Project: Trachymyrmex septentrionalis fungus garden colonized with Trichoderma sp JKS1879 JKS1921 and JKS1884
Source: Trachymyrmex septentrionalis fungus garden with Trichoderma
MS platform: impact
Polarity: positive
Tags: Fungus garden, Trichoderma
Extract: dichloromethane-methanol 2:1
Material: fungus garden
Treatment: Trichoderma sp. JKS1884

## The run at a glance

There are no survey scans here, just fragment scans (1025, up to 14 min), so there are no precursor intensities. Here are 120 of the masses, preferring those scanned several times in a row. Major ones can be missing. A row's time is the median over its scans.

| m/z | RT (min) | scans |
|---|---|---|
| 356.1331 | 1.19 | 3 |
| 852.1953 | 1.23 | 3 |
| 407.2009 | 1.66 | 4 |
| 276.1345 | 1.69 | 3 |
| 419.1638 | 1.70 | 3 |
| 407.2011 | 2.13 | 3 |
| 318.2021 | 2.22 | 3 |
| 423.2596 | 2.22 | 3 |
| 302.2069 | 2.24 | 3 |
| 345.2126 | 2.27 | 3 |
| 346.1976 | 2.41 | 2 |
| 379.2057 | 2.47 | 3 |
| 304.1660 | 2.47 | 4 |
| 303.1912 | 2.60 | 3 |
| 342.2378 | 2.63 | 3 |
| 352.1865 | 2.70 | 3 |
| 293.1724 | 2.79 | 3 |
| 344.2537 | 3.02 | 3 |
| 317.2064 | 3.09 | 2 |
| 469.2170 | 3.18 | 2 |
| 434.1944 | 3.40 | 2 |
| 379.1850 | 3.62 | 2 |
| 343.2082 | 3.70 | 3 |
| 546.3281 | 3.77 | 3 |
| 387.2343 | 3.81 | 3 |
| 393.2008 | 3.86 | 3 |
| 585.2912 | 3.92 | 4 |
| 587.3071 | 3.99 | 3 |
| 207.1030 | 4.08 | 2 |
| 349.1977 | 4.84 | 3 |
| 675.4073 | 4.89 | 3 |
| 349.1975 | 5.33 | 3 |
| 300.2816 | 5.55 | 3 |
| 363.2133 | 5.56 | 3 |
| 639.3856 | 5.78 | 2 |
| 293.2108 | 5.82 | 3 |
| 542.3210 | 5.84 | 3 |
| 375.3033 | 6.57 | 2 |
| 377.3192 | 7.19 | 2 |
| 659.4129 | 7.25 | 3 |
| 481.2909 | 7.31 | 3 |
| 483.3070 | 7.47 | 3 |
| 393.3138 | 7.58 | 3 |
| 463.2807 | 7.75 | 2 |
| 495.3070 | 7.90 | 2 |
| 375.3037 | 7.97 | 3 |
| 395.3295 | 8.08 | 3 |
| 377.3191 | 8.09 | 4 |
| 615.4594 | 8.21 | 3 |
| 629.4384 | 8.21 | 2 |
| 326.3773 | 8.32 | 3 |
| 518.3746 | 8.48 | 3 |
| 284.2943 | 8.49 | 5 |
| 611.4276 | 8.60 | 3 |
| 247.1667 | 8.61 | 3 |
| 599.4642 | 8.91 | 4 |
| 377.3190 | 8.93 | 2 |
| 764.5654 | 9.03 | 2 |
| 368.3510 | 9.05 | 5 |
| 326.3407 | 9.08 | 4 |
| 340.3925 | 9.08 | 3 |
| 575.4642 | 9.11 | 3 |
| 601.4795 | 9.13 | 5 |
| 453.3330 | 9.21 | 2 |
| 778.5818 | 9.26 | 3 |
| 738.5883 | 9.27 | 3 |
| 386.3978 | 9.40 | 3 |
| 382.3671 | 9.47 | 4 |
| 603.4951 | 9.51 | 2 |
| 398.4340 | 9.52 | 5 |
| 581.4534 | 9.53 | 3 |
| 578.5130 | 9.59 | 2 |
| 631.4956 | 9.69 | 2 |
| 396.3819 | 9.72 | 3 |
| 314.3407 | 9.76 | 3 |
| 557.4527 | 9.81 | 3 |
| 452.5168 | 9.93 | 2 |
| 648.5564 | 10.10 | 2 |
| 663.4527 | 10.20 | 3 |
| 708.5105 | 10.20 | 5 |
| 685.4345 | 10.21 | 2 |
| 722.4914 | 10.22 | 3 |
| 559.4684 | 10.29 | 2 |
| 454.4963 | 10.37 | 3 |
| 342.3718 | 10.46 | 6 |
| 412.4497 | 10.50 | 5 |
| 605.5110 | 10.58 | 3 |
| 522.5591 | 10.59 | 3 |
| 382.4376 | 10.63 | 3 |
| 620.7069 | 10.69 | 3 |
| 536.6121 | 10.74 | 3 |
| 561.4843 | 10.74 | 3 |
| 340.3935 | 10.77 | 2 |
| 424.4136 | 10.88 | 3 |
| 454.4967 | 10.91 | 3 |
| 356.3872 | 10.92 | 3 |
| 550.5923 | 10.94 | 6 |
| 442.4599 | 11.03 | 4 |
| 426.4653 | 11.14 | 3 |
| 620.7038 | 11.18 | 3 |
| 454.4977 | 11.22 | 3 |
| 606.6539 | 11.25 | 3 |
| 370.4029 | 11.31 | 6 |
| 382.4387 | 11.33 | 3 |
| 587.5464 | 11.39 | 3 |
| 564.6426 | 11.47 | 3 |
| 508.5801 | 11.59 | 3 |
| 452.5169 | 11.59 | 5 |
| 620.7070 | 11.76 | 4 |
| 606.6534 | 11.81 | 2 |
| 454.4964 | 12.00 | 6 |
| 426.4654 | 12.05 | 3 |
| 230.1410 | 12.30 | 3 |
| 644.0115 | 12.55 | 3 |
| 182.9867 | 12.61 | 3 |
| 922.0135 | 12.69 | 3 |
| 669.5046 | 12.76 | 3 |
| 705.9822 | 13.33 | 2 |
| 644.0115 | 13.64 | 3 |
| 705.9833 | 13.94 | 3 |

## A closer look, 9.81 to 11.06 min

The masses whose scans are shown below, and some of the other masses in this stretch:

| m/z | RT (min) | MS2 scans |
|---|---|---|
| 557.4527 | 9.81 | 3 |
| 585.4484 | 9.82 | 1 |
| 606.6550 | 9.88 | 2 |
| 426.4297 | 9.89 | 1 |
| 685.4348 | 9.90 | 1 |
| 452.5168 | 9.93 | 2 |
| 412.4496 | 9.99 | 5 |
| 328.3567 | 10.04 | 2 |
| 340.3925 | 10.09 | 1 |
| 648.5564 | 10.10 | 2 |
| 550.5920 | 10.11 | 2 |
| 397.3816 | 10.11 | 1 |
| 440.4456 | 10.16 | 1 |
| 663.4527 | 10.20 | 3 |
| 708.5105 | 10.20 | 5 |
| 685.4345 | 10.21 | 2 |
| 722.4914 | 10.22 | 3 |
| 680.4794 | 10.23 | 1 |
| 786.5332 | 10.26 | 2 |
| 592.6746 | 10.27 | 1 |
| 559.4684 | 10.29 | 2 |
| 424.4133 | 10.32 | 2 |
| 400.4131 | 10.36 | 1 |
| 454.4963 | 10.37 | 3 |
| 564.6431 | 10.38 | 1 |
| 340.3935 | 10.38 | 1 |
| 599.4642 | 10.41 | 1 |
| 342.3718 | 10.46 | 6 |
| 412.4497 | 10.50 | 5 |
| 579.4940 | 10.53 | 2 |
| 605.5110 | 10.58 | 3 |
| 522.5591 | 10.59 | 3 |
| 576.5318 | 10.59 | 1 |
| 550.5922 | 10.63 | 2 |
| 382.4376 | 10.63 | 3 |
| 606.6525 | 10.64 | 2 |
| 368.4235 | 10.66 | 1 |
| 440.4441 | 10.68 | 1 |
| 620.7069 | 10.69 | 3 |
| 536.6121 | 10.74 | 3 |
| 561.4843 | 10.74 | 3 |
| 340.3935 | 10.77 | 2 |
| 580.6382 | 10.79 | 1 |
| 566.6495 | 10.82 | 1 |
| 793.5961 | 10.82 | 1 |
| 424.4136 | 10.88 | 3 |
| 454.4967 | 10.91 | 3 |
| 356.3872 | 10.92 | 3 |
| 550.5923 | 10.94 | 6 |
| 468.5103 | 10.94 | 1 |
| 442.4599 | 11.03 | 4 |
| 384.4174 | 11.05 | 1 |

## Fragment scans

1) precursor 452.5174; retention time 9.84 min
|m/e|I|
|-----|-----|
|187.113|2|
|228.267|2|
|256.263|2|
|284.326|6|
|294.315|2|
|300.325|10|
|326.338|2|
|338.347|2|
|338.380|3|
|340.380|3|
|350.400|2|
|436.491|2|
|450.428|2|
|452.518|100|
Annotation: Best ion formula, uncertain: C31H66N+. A better scan would help confirm this.

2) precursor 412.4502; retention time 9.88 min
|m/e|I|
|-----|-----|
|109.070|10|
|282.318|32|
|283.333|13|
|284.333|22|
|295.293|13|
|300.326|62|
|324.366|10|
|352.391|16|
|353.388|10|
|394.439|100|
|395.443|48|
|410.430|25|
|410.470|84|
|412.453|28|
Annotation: Ion formula C27H58NO+; adduct and structure open.

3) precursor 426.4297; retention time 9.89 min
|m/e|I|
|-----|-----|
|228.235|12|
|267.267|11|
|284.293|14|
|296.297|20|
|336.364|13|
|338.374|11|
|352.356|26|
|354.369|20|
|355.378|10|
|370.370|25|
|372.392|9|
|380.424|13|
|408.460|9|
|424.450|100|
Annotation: Losses from the precursor: C4H8 to 370.370. No confident formula. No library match.

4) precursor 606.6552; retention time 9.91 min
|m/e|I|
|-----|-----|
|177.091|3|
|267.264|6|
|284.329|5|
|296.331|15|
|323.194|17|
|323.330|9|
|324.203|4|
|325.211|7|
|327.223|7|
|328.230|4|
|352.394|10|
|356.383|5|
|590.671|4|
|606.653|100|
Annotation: Reads as siloxane background ion. A better scan would help confirm this. (p = 0.92)

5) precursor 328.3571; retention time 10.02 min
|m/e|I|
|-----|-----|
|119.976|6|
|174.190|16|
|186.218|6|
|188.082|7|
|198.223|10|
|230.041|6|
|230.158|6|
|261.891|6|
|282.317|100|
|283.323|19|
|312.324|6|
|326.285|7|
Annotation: Losses from the precursor: C2H6O to 282.317. Candidate ion formulas, none certain: C21H46NO+, score 0.58. The first would be C21H45NO as [M+H]+. Assuming C21H46NO+: peaks explained: 282.317 C19H40N+, 198.223 C13H28N+. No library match.

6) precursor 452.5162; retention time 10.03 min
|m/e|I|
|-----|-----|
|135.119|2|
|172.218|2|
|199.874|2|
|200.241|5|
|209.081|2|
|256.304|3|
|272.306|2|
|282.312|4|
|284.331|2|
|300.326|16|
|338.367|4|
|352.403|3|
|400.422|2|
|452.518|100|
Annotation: Best ion formula, uncertain: C31H66N+. A better scan would help confirm this.

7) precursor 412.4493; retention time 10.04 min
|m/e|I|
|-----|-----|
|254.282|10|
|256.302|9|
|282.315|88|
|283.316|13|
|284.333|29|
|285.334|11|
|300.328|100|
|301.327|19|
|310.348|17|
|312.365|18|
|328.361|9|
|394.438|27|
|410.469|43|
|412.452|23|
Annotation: Best ion formula, uncertain: C27H58NO+. (p = 0.74).
Assigned peaks: 256.302 = C17H38N+ (loss of C10H20O); 282.315 = C19H40N+ (loss of C8H18O); 284.333 = C19H42N+ (loss of C8H16O); 300.328 = C19H42NO+ (loss of C8H16); 310.348 = C21H44N+ (loss of C6H14O); 312.365 = C21H46N+ (loss of C6H12O); 328.361 = C21H46NO+ (loss of C6H12); 412.452 = C27H58NO+ precursor

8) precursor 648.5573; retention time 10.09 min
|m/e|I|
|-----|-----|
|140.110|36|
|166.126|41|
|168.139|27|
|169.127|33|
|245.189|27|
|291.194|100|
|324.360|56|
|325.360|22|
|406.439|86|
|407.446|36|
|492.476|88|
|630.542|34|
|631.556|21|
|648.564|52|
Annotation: Ion formula C40H74NO5+; adduct and structure open. A better scan would help confirm this.

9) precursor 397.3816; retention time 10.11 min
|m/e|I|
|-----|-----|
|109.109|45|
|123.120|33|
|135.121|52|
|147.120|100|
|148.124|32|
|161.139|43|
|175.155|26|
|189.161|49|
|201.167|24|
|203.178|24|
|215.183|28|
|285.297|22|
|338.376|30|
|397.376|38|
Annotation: Best ion formula, uncertain: C29H49+.

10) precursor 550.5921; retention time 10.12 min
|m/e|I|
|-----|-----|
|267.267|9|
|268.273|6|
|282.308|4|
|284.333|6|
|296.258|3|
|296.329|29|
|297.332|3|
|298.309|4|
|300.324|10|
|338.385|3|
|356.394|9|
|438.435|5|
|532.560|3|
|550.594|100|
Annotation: Best ion formula, uncertain: C37H76NO+. A better scan would help confirm this.

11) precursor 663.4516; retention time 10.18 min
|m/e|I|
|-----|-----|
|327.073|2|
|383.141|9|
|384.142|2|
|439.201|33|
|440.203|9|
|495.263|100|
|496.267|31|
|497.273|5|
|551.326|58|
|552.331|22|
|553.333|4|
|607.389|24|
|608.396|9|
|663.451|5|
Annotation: Best ion formula, uncertain: C42H64O4P+. Another ion of the same compound would help confirm this.

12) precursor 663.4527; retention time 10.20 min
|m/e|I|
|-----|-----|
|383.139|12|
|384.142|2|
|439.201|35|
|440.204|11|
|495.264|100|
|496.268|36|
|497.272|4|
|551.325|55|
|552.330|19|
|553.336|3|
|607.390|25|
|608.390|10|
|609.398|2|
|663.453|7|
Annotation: Best ion formula, uncertain: C42H64O4P+. Another ion of the same compound would help confirm this.

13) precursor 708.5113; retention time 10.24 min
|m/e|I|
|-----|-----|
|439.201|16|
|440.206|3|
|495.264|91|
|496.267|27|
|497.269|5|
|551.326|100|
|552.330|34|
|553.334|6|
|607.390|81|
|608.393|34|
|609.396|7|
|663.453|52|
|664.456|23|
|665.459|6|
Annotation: Candidate ion formulas, none certain: C37H75NO9P+, score 0.11. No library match.

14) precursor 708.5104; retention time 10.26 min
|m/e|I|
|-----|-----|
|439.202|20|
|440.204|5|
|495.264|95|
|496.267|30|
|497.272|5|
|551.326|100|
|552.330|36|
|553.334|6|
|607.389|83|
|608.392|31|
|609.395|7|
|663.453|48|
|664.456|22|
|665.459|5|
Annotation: Candidate ion formulas, none certain: C37H75NO9P+, score 0.11. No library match.

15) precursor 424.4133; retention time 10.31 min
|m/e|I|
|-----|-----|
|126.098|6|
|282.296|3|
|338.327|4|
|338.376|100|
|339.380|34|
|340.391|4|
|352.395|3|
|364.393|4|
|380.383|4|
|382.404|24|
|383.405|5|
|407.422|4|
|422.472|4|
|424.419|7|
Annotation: Best ion formula, uncertain: C27H54NO2+. A better scan would help confirm this.

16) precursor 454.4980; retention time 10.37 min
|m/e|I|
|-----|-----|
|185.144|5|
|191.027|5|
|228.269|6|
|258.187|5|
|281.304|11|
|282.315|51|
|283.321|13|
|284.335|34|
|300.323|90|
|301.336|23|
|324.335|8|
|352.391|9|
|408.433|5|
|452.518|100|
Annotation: Ion formula C30H64NO+; adduct and structure open. A better scan would help confirm this.

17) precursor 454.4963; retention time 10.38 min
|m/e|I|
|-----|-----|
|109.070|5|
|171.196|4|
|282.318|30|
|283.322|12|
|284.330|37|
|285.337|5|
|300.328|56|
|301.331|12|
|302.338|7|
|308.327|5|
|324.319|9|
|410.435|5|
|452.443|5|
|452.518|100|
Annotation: Best ion formula, uncertain: C30H64NO+. A better scan would help confirm this.

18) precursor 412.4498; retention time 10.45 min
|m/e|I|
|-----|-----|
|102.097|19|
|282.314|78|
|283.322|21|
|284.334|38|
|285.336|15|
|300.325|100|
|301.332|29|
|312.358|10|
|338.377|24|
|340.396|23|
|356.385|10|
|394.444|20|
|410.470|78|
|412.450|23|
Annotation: Best ion formula, uncertain: C27H58NO+. A better scan would help confirm this.

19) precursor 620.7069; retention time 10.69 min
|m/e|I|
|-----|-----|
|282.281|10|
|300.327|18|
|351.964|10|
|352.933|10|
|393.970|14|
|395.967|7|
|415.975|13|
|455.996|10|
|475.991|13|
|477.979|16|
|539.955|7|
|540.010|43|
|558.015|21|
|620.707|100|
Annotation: Reads as inorganic or metal-containing ion. A better scan would help confirm this. (p = 0.73)

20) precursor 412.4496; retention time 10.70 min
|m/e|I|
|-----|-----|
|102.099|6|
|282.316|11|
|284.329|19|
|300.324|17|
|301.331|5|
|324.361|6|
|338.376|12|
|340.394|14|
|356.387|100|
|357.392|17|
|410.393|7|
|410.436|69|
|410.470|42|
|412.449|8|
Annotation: Best ion formula, uncertain: C27H58NO+. A better scan would help confirm this.

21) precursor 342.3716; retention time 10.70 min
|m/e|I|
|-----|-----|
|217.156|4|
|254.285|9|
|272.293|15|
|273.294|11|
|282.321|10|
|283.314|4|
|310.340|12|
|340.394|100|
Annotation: Best ion formula, uncertain: C22H48NO+. The call may need more than this one scan. Much of the strong signal is not assigned to this ion.

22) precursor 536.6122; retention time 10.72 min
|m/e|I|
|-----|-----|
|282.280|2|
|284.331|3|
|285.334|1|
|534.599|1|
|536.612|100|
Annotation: Best ion formula, uncertain: C37H78N+.

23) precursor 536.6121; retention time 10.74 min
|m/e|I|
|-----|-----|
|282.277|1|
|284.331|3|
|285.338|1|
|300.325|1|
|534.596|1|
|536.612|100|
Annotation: Ion formula C37H78N+; adduct and structure open.

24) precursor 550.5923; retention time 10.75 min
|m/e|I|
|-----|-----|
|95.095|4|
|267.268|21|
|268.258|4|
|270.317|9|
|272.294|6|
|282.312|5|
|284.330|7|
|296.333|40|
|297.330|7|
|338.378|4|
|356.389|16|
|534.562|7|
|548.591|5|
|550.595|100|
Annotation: Candidate ion formulas, none certain: C37H76NO+, score 0.74. The first would be C37H75NO as [M+H]+. Assuming C37H76NO+: fragments: 534.562 C36H72NO+, 356.389 C23H50NO+, 338.378 C23H48N+, 296.333 C20H42N+, 272.294 C17H38NO+, 270.317 C18H40N+, 267.268 C18H35O+. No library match.

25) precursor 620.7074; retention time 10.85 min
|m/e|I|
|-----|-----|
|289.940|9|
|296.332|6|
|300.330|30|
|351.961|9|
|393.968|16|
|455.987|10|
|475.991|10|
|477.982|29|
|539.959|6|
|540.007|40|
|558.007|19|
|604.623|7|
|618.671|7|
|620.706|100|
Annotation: Reads as inorganic or metal-containing ion. A better scan would help confirm this. (p = 0.76)

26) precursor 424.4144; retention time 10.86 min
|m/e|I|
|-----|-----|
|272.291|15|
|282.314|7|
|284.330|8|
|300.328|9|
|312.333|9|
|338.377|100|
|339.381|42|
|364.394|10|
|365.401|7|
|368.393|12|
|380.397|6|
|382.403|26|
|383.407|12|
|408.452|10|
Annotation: Ion formula C27H54NO2+; adduct and structure open. A better scan would help confirm this.

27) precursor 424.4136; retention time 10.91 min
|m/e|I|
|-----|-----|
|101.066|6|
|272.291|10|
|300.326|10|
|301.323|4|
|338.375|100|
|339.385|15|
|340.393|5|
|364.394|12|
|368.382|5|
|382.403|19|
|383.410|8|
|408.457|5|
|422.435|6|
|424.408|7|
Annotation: Ion formula C27H54NO2+; adduct and structure open. A better scan would help confirm this.

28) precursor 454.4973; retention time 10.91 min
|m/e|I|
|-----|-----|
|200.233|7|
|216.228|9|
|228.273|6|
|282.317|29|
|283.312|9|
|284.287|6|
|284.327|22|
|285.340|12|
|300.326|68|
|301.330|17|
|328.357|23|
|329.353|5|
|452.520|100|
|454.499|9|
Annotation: Best ion formula, uncertain: C30H64NO+. A better scan would help confirm this.

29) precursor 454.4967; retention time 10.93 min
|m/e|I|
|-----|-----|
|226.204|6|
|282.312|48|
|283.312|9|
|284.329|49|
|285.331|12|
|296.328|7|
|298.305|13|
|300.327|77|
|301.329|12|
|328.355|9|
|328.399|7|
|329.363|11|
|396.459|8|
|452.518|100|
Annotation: Best ion formula, uncertain: C30H64NO+. A better scan would help confirm this.

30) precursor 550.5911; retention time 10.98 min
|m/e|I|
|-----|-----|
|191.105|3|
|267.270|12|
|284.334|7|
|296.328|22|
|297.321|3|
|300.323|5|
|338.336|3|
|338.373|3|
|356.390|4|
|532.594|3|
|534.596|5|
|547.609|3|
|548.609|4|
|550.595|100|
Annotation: Best ion formula, uncertain: C37H76NO+.

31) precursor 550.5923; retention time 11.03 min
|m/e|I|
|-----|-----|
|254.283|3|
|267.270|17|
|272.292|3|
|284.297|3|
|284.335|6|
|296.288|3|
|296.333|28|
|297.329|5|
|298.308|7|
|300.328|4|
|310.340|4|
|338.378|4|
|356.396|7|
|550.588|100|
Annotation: Candidate ion formulas, none certain: C37H76NO+, score 0.37. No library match.

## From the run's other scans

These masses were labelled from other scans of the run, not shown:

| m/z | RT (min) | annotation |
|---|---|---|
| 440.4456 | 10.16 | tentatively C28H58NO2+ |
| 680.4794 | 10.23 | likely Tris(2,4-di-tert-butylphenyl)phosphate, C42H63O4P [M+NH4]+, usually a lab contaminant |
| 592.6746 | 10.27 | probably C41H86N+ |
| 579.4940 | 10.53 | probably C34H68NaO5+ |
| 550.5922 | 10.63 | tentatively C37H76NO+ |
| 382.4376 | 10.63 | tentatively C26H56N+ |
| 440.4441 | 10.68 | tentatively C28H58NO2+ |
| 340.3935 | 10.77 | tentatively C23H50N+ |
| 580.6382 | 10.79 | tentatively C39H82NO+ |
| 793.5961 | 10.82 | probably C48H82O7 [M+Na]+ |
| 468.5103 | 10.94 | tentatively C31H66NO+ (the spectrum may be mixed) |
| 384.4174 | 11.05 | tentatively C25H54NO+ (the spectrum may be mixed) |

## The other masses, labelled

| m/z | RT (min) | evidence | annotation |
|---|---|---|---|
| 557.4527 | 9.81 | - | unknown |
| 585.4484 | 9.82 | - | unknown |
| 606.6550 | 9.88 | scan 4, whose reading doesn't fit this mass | unknown |
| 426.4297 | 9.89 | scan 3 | unknown |
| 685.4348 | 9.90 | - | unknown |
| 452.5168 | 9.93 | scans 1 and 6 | tentatively C31H66N+ |
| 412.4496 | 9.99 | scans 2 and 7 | probably C27H58NO+ |
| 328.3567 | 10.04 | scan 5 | unknown |
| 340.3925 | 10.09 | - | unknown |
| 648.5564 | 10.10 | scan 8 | probably C40H74NO5+ |
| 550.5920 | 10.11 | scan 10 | tentatively C37H76NO+ |
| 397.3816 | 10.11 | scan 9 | tentatively C29H49+ |
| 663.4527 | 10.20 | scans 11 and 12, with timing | probably [M+H]+ of the molecule that gives 680.4794 (likely Tris(2,4-di-tert-butylphenyl)phosphate), usually a lab contaminant |
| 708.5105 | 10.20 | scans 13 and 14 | unknown |
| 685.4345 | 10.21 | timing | probably [M+Na]+ of the molecule that gives 680.4794 (likely Tris(2,4-di-tert-butylphenyl)phosphate), usually a lab contaminant |
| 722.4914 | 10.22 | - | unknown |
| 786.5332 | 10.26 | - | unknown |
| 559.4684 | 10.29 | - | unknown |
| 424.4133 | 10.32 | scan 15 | tentatively C27H54NO2+ |
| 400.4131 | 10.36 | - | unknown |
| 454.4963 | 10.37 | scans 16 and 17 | probably C30H64NO+ |
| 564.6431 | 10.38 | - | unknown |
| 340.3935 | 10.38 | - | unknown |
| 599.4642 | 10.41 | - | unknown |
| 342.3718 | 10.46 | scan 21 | tentatively C22H48NO+ (the spectrum may be mixed) |
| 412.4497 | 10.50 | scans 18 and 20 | tentatively C27H58NO+ |
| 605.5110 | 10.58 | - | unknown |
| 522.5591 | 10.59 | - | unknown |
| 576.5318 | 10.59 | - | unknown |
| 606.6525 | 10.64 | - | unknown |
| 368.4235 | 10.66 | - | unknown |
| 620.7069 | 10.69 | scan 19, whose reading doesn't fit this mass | unknown |
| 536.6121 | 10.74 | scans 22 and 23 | tentatively C37H78N+ |
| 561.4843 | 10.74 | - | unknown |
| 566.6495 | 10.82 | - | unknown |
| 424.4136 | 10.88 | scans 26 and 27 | probably C27H54NO2+ |
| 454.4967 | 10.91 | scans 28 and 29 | tentatively C30H64NO+ |
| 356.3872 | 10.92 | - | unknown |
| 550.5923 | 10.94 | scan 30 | tentatively C37H76NO+ |
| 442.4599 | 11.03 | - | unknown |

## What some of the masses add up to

- At 10.23 min, 3 masses probably come from one molecule, likely Tris(2,4-di-tert-butylphenyl)phosphate (C42H63O4P), usually a lab contaminant: 680.4794 [M+NH4]+, 663.4527 [M+H]+ and 685.4345 [M+Na]+.